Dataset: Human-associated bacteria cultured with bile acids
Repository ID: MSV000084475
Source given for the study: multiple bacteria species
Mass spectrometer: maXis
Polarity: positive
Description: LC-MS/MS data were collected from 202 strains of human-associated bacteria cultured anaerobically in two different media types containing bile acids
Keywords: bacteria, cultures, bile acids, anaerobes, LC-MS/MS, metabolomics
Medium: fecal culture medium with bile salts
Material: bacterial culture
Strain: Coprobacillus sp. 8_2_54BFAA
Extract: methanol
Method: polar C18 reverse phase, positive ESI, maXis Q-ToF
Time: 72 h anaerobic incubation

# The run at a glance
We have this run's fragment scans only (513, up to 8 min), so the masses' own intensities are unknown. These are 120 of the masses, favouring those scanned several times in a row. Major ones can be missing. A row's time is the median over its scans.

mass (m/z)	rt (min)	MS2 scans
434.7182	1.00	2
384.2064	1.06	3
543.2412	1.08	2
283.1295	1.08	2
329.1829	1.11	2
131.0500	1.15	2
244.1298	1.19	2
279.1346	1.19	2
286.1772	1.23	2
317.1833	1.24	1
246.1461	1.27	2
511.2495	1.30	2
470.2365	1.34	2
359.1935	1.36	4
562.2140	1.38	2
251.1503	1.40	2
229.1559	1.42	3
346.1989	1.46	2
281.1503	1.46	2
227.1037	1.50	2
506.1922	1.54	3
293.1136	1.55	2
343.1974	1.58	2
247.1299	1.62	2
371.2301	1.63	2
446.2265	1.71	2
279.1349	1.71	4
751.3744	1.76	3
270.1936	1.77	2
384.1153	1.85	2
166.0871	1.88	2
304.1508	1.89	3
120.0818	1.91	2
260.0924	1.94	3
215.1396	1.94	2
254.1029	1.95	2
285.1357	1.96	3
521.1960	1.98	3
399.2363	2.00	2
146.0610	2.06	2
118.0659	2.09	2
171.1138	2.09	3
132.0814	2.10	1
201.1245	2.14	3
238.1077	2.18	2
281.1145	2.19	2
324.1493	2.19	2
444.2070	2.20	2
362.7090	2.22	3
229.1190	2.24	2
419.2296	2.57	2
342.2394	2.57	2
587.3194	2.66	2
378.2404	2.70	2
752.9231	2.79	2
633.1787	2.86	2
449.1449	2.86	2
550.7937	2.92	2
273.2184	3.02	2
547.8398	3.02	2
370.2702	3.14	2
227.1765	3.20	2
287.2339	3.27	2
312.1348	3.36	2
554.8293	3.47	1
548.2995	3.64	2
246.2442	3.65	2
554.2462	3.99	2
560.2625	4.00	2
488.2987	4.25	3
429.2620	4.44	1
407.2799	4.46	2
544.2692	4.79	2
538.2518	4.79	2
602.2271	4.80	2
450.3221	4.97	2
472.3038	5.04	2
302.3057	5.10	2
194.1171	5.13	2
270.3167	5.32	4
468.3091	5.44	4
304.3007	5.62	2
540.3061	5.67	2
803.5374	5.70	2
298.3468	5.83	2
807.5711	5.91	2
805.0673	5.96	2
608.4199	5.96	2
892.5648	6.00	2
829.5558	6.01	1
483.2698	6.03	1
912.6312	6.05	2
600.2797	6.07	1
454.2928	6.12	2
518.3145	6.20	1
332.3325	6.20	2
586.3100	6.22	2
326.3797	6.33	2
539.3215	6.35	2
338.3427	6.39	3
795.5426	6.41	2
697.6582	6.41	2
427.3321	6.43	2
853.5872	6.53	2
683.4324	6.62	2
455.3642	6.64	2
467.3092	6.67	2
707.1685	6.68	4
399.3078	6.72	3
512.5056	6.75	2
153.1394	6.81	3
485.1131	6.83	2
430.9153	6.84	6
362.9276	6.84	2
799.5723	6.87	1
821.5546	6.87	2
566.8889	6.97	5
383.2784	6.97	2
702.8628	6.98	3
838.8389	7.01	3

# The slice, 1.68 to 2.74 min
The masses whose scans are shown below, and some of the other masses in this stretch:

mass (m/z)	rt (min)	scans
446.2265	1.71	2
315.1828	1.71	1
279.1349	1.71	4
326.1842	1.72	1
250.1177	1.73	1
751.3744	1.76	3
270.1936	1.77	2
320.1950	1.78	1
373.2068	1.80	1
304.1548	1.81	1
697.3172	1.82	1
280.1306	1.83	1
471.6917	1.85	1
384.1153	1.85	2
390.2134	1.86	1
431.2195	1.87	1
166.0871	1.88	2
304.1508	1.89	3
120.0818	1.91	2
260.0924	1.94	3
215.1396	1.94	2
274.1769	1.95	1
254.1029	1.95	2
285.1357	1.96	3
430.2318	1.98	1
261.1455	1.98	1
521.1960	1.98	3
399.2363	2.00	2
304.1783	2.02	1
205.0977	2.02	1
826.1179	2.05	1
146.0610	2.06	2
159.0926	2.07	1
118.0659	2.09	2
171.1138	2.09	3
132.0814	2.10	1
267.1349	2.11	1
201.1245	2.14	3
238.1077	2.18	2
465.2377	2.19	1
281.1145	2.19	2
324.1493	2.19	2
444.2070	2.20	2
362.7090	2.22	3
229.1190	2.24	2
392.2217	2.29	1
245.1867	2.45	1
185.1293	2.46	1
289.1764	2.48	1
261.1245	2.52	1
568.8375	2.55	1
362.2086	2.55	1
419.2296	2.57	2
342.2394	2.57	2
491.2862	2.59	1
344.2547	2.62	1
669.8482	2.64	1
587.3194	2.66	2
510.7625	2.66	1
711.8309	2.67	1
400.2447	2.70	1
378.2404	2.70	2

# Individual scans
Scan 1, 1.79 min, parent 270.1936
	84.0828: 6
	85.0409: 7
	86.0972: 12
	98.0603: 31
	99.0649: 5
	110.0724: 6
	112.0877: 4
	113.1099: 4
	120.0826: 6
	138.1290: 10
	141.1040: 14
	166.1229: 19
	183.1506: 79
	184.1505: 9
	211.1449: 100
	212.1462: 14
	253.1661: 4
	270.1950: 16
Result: Likely formula C12H23N5O2 ([M+H]+, ion C12H24N5O2+). A better scan would help confirm this. (p = 0.71).
Structure candidates for C12H23N5O2 [M+H]+, most likely first:
  cyclo(L-Leu-Arg), CC(C)CC1NC(=O)C(CCCNC(=N)N)NC1=O 0.25
  CCC(C)C1NC(=O)C(CCCNC(=N)N)NC1=O (in silico) 0.03
  other 0.72
Peak assignments:
  270.1950 C12H24N5O2+ (precursor)
  211.1449 C11H19N2O2+ (loss of CH5N3)
  166.1229 C10H16NO+
  98.0603 C5H8NO+
  86.0972 C5H12N+

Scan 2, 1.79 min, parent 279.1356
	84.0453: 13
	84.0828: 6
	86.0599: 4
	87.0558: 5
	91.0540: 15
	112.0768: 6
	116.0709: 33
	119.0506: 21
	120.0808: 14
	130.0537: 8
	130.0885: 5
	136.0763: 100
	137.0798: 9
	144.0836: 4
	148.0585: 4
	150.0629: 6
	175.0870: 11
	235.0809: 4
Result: Best ion formula, uncertain: C14H19N2O4+. (p = 0.52). Likely class: Carboxylic acids and derivatives.
Peak assignments:
  175.0870 C10H11N2O+
  136.0763 C8H10NO+
  120.0808 C8H10N+
  116.0709 C5H10NO2+
  91.0540 C7H7+
  87.0558 C3H7N2O+
  84.0453 C4H6NO+

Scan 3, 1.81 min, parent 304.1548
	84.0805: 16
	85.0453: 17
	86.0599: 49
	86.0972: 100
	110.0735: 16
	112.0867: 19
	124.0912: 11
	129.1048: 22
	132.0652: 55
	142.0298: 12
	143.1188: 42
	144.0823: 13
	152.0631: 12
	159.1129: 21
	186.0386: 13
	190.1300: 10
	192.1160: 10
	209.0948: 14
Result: Best ion formula, uncertain: C17H22NO4+. (p = 0.78).
Peak assignments:
  209.0948 C15H13O+
  132.0652 C5H10NO3+
  86.0972 C5H12N+
  86.0599 C4H8NO+
  84.0805 C5H10N+

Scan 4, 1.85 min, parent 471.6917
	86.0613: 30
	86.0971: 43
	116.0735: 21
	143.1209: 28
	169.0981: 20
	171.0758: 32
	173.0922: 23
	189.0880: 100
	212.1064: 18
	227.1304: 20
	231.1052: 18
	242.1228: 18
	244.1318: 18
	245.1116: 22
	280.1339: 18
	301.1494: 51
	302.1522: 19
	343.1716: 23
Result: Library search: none. No formula scored well. Low-mass fragments fit 171.0758 C7H11N2O3+, 86.0971 C5H12N+. Commonly read as 86.0971 (leucine or isoleucine immonium), though other structures fit.

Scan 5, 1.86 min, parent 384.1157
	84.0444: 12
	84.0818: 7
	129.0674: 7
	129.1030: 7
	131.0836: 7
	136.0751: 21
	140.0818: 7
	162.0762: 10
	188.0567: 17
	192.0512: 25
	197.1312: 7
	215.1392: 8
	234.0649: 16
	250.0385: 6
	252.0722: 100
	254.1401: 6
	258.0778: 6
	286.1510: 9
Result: [M+H]+ of C14H17N5O8; best candidate, uncertain: S-N6-succinyladenosine, O=C(O)CC(Nc1ncnc2c1ncn2C1OC(CO)C(O)C1O)C(=O)O. (p = 0.53). Likely class: Purine nucleosides.
Structure candidates for C14H17N5O8 [M+H]+, most likely first:
  S-N6-succinyladenosine, O=C(O)CC(Nc1ncnc2c1ncn2C1OC(CO)C(O)C1O)C(=O)O 0.53
  other 0.47
Peak assignments:
  252.0722 C9H10N5O4+
  188.0567 C8H6N5O+
  162.0762 C6H12NO4+
  140.0818 C6H10N3O+
  136.0751 C8H10NO+
  129.1030 C6H13N2O+
  84.0444 C4H6NO+

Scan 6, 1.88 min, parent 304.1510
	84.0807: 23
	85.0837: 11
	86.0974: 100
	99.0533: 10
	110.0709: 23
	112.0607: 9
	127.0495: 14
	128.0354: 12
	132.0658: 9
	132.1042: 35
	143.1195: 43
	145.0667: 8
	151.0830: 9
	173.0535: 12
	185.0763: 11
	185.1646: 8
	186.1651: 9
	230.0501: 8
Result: Ion formula C12H22N3O6+; adduct and structure open. A better scan would help confirm this. (p = 0.93).
Structure candidates for C12H21N3O6 [M+H]+, most likely first:
  Asp-Gly-Leu, CC(C)CC(NC(=O)CNC(=O)C(N)CC(=O)O)C(=O)O 0.13
  Asp-Gly-Ile, CCC(C)C(NC(=O)CNC(=O)C(N)CC(=O)O)C(=O)O 0.08
  Gly-Asp-Leu, CC(C)CC(NC(=O)C(CC(=O)O)NC(=O)CN)C(=O)O 0.08
  Leu-Gly-Asp, CC(C)CC(N)C(=O)NCC(=O)NC(CC(=O)O)C(=O)O 0.04
  other 0.67
Peak assignments:
  185.1646 C10H21N2O+
  185.0763 C4H13N2O6+
  132.0658 C5H10NO3+
  127.0495 C5H7N2O2+
  110.0709 C5H8N3+
  86.0974 C5H12N+
  84.0807 C5H10N+

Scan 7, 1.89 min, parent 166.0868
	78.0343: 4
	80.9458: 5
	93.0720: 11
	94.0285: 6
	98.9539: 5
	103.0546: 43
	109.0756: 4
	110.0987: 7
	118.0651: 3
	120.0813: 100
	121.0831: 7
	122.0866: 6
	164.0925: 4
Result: [M+H]+ of C9H11NO2; best candidate, uncertain: Phenylalanine, NC(Cc1ccccc1)C(=O)O. (p = 0.66). Likely class: Carboxylic acids and derivatives.
Structure candidates for C9H11NO2 [M+H]+, most likely first:
  Phenylalanine, NC(Cc1ccccc1)C(=O)O 0.66
  other 0.34
Peak assignments:
  120.0813 C8H10N+ (loss of CH2O2)
  103.0546 C8H7+ (loss of CH5NO2)
  94.0285 C5H4NO+ (loss of C4H8O)
  78.0343 C5H4N+ (loss of C4H8O2)

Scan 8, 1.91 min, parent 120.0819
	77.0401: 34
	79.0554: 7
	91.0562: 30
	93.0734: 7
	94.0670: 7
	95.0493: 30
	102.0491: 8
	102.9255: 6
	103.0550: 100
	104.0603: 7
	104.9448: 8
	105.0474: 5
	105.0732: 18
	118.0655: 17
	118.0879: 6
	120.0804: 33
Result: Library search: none. No formula scored well. Mass differences fit NH3 to 103.0550. Low-mass fragments fit 118.0655 C8H8N+, 103.0550 C8H7+.

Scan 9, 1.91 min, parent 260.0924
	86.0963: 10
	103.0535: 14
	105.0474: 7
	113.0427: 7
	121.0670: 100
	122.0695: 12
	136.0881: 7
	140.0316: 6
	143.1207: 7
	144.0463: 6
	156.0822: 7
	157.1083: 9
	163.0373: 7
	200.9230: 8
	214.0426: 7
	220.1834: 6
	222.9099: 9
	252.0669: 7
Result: Ion formula C14H14NO4+; adduct and structure open. A better scan would help confirm this. Much of the strong signal is not assigned to this ion.

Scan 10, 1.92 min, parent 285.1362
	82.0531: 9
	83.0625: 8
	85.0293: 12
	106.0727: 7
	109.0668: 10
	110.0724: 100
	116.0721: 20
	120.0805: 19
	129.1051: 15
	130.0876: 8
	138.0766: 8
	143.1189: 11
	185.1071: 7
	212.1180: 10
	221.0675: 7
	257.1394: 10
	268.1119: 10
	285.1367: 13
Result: Likely formula C15H16N4O2 ([M+H]+, ion C15H17N4O2+). A better scan would help confirm this. (p = 0.74).
Structure candidates for C15H16N4O2 [M+H]+, most likely first:
  CYCLO(-HIS-PHE), O=C1NC(Cc2cnc[nH]2)C(=O)NC1Cc1ccccc1 0.32
  other 0.68
Peak assignments:
  285.1367 C15H17N4O2+ (precursor)
  257.1394 C14H17N4O+ (loss of CO)
  212.1180 C13H14N3+ (loss of C2H3NO2)
  185.1071 C12H13N2+
  120.0805 C8H10N+
  85.0293 C4H5O2+

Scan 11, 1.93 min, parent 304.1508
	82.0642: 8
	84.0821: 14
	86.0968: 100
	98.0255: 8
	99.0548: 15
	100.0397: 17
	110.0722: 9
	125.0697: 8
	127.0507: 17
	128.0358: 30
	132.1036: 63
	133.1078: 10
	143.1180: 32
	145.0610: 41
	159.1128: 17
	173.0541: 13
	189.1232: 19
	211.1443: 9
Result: Best ion formula, uncertain: C12H22N3O6+. (p = 0.79).
Structure candidates for C12H21N3O6 [M+H]+, most likely first:
  Gly-Asp-Leu, CC(C)CC(NC(=O)C(CC(=O)O)NC(=O)CN)C(=O)O 0.10
  Asp-Gly-Leu, CC(C)CC(NC(=O)CNC(=O)C(N)CC(=O)O)C(=O)O 0.10
  Asp-Gly-Ile, CCC(C)C(NC(=O)CNC(=O)C(N)CC(=O)O)C(=O)O 0.06
  other 0.74
Peak assignments:
  211.1443 C11H19N2O2+ (loss of CH3NO4)
  189.1232 C8H17N2O3+
  159.1128 C7H15N2O2+
  145.0610 C5H9N2O3+
  143.1180 C7H15N2O+
  127.0507 C5H7N2O2+
  100.0397 C4H6NO2+
  99.0548 C4H7N2O+
  86.0968 C5H12N+
  82.0642 C5H8N+

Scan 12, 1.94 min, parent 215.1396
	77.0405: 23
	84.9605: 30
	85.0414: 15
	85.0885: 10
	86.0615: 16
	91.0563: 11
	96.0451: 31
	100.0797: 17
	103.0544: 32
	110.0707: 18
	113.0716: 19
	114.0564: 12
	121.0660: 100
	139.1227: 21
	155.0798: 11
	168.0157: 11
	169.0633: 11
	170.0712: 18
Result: Best ion formula, uncertain: C10H19N2O3+.

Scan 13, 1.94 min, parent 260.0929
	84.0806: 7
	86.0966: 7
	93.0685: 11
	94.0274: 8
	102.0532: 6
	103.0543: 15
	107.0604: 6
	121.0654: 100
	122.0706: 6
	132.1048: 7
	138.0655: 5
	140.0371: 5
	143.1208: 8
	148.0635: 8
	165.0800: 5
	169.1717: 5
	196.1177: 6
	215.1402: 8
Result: Best ion formula, uncertain: C14H14NO4+. A better scan would help confirm this. (p = 0.85).
Peak assignments:
  121.0654 C8H9O+
  103.0543 C8H7+

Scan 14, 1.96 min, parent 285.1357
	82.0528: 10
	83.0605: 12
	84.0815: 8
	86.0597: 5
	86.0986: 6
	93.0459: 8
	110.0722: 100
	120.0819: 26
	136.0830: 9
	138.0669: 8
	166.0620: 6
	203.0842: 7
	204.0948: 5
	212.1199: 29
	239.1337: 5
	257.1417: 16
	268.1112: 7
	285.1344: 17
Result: [M+H]+ of C15H16N4O2; a weak lead is CYCLO(-HIS-PHE), O=C1NC(Cc2cnc[nH]2)C(=O)NC1Cc1ccccc1 or something close to it. (p = 0.67). Likely class: Carboxylic acids and derivatives.
Peak assignments:
  285.1344 C15H17N4O2+ (precursor)
  166.0620 C7H8N3O2+
  138.0669 C6H8N3O+
  110.0722 C5H8N3+
  86.0597 C4H8NO+
  84.0815 C5H10N+
  83.0605 C4H7N2+

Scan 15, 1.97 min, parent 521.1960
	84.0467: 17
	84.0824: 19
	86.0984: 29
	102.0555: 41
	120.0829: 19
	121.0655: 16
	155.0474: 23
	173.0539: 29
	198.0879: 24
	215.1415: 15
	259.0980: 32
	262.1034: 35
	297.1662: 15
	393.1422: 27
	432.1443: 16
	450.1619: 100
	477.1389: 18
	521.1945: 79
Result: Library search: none. No formula scored well. Low-mass fragments fit 121.0655 C8H9O+, 102.0555 C4H8NO2+.

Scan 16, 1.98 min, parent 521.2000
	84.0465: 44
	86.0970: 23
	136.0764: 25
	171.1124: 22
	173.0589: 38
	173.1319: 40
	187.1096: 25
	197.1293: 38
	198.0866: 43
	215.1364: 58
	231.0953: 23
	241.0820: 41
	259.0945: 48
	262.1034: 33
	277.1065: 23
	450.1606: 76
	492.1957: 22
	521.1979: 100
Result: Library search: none. No formula scored well. Low-mass fragments fit 173.1319 C13H17+, 136.0764 C8H10NO+, 86.0970 C5H12N+. Commonly read as 136.0764 (tyrosine immonium), 86.0970 (leucine or isoleucine immonium), though other structures fit.

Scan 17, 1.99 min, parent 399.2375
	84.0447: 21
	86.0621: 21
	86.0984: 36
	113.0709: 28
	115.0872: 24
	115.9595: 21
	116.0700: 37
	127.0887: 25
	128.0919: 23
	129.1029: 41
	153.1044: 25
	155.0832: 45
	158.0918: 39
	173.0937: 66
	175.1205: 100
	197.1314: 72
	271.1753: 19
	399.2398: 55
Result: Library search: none. No formula scored well. Low-mass fragments fit 158.0918 C6H12N3O2+, 129.1029 C6H13N2O+, 116.0700 C5H10NO2+, 115.0872 C5H11N2O+, 113.0709 C5H9N2O+, 84.0447 C4H6NO+. Commonly read as 84.0447 (glutamate or glutamine fragment), though other structures fit.

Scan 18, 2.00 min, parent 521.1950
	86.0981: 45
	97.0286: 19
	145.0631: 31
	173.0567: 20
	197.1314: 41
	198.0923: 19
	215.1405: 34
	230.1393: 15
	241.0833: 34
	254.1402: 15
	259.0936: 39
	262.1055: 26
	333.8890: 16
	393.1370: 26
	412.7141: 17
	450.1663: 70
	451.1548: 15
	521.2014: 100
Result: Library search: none. No formula scored well. Low-mass fragments fit 97.0286 C5H5O2+.

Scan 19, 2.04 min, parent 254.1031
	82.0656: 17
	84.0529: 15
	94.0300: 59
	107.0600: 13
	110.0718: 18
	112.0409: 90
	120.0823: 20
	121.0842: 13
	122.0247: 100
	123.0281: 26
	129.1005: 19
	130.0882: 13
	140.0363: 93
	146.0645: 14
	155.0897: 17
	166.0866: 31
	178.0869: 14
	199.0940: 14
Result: Ion formula C12H16NO5+; adduct and structure open. A better scan would help confirm this. Much of the strong signal is not assigned to this ion.

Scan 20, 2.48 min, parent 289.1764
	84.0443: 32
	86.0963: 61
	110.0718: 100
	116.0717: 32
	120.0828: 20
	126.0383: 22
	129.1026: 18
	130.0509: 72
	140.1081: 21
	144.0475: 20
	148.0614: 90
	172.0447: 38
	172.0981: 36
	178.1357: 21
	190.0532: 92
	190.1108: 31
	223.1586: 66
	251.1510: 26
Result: Best ion formula, uncertain: C13H25N2O5+.

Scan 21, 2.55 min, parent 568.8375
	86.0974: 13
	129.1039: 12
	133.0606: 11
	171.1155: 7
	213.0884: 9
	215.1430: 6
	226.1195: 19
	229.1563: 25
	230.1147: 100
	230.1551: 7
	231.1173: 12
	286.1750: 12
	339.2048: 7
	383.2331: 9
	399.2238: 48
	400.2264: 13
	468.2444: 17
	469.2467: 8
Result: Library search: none. No formula scored well.

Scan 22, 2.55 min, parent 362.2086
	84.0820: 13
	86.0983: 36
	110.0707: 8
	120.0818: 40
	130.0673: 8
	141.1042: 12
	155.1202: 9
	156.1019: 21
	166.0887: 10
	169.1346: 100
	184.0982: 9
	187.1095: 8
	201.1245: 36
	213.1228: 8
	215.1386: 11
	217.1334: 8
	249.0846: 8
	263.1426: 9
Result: Best ion formula, uncertain: C19H28N3O4+.

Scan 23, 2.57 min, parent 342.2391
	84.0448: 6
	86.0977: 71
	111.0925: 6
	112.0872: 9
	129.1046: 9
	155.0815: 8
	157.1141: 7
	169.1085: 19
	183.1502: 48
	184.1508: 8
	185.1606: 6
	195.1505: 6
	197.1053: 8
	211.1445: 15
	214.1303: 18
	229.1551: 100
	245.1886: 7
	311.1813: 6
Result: [M+H]+ of C17H31N3O4; a weak lead is diprotin A, CCC(C)C(N)C(=O)N1CCCC1C(=O)NC(C(=O)O)C(C)CC or something close to it. (p = 0.59). Likely class: Carboxylic acids and derivatives.
Structure candidates for C17H31N3O4 [M+H]+, most likely first:
  diprotin A, CCC(C)C(N)C(=O)N1CCCC1C(=O)NC(C(=O)O)C(C)CC 0.37
  Ile-Pro-Leu, CCC(C)C(N)C(=O)N1CCCC1C(=O)NC(CC(C)C)C(=O)O 0.07
  Leu-Pro-Ile, CCC(C)C(NC(=O)C1CCCN1C(=O)C(N)CC(C)C)C(=O)O 0.07
  other 0.49
Peak assignments:
  229.1551 C11H21N2O3+
  211.1445 C11H19N2O2+
  183.1502 C10H19N2O+
  155.0815 C7H11N2O2+
  112.0872 C5H10N3+
  111.0925 C6H11N2+
  84.0448 C4H6NO+

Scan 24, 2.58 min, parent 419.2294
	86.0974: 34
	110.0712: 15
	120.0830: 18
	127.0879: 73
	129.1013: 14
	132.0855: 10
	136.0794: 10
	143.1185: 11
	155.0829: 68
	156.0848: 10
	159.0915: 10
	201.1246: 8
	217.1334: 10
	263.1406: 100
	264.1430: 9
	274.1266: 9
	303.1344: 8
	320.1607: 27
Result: Best ion formula, uncertain: C21H31N4O5+. A better scan would help confirm this.

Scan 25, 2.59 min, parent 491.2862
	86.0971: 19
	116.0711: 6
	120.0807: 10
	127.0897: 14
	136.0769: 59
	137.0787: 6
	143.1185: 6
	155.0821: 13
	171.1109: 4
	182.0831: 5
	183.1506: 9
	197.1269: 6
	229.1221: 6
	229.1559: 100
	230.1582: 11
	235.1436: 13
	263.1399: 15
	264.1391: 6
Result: Likely formula C25H38N4O6 ([M+H]+, ion C25H39N4O6+). (p = 0.77).
Structure candidates for C25H38N4O6 [M+H]+, most likely first:
  tyrosyl-l-valyl-l-prolyl-l-leucine, CC(C)CC(NC(=O)C1CCCN1C(=O)C(NC(=O)C(N)Cc1ccc(O)cc1)C(C)C)C(=O)O 0.23
  CCC(C)C(NC(=O)C1CCCN1C(=O)C(NC(=O)C(N)Cc1ccc(O)cc1)C(C)C)C(=O)O (in silico) 0.03
  other 0.74
Peak assignments:
  264.1391 C18H18NO+
  263.1399 C14H19N2O3+
  235.1436 C13H19N2O2+
  229.1559 C11H21N2O3+
  229.1221 C15H17O2+
  155.0821 C7H11N2O2+
  143.1185 C7H15N2O+
  120.0807 C8H10N+
  116.0711 C5H10NO2+
  86.0971 C5H12N+

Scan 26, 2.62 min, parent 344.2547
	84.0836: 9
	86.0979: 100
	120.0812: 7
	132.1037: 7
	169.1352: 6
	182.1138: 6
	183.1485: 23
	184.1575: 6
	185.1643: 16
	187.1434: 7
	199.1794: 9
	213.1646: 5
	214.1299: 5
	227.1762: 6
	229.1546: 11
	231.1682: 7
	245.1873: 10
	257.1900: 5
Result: Likely formula C17H33N3O4 ([M+H]+, ion C17H34N3O4+). Much of the strong signal is not assigned to this ion.

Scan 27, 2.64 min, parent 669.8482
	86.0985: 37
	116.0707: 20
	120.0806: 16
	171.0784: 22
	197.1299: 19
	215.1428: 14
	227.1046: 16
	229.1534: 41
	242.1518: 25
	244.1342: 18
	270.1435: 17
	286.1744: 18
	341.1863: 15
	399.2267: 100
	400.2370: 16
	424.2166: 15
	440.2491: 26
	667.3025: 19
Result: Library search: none. No formula scored well. Low-mass fragments fit 120.0806 C8H10N+, 116.0707 C5H10NO2+. Commonly read as 120.0806 (phenylalanine immonium), though other structures fit.

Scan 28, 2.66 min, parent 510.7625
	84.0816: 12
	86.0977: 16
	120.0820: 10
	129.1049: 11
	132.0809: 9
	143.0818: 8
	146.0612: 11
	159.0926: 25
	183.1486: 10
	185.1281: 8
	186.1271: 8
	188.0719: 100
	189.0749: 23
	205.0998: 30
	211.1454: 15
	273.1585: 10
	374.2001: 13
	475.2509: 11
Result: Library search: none. No formula scored well. Low-mass fragments fit 132.0809 C9H10N+, 84.0816 C5H10N+.

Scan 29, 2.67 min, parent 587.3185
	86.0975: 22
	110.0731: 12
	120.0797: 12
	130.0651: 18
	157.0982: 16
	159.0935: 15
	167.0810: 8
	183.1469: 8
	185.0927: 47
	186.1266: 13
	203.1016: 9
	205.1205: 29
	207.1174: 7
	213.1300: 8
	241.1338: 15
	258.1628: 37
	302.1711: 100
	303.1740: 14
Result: Best ion formula, uncertain: C29H43N6O7+. (p = 0.66).
Structure candidates, most likely first:
  DADLE, CC(C)CC(NC(=O)C(Cc1ccccc1)NC(=O)CNC(=O)C(C)NC(=O)C(N)Cc1ccc(O)cc1)C(=O)O as [M+NH4]+ 0.07
  CCC(C)C(NC(C)=O)C(=O)NC(C(=O)NC(Cc1c[nH]c2ccccc12)C(=O)NC(CC(=O)O)C(N)=O)C(C)CC as [M+H]+ 0.03
  other 0.90
Peak assignments:
  302.1711 C13H24N3O5+
  258.1628 C17H22O2+•
  241.1338 C15H17N2O+
  207.1174 C16H15+
  205.1205 C9H13N6+
  186.1266 C13H16N+
  185.0927 C8H13N2O3+
  167.0810 C8H11N2O2+
  130.0651 C9H8N+

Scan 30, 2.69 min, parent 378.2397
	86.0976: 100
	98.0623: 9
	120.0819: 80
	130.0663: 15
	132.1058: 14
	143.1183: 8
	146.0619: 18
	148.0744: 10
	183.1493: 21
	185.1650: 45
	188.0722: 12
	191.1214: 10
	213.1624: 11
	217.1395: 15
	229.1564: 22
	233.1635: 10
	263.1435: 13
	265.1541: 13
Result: Best ion formula, uncertain: C20H32N3O4+.

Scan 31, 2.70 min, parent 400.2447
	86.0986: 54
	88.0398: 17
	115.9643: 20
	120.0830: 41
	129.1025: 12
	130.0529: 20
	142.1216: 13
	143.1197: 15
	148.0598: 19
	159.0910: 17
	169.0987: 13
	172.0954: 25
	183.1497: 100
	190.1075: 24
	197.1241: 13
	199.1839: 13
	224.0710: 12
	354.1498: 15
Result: Best ion formula, uncertain: C19H34N3O6+.

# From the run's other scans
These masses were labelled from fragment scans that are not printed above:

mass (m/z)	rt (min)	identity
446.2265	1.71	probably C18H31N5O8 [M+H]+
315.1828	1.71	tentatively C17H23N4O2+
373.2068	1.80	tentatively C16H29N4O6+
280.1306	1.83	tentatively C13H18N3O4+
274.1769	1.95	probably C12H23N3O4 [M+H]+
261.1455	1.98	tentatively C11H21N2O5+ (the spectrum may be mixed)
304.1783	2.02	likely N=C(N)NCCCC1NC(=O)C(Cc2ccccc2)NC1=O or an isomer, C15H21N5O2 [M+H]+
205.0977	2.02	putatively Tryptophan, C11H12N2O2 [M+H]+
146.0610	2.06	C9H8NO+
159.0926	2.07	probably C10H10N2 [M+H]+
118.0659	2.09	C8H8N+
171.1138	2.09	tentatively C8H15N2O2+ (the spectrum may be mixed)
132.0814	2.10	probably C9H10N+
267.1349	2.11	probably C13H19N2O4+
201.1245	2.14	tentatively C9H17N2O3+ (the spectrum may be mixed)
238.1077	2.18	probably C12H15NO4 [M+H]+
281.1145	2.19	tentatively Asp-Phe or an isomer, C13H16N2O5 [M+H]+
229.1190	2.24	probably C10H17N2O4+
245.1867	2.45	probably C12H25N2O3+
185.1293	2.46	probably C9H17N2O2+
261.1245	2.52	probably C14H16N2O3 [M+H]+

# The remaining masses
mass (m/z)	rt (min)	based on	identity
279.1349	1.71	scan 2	tentatively C14H19N2O4+
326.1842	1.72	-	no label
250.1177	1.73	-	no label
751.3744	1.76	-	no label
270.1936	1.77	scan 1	probably C12H23N5O2 [M+H]+
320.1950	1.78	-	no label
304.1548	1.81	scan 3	tentatively C17H22NO4+
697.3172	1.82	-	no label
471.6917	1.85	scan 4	no label
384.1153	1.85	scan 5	tentatively S-N6-succinyladenosine, C14H17N5O8 [M+H]+
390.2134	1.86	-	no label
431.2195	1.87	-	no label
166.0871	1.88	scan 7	tentatively Phenylalanine, C9H11NO2 [M+H]+
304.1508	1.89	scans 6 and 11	probably C12H22N3O6+
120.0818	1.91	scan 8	no label
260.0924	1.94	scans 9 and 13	probably C14H14NO4+ (the spectrum may be mixed)
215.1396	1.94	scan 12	tentatively C10H19N2O3+
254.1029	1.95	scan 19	probably C12H16NO5+ (the spectrum may be mixed)
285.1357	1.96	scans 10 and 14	tentatively CYCLO(-HIS-PHE) or an isomer, C15H16N4O2 [M+H]+
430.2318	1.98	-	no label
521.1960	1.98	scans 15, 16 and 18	no label
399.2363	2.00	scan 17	no label
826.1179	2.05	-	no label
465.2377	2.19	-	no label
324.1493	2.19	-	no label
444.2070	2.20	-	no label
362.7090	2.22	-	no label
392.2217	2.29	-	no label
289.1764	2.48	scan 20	tentatively C13H25N2O5+
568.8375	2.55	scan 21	no label
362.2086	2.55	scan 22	tentatively C19H28N3O4+
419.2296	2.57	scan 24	tentatively C21H31N4O5+
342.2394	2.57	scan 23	tentatively diprotin A or an isomer, C17H31N3O4 [M+H]+
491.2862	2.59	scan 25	probably C25H38N4O6 [M+H]+
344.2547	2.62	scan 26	probably C17H33N3O4 [M+H]+ (the spectrum may be mixed)
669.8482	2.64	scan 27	no label
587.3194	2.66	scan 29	tentatively C29H43N6O7+
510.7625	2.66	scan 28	no label
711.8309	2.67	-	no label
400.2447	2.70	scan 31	tentatively C19H34N3O6+
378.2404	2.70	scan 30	tentatively C20H32N3O4+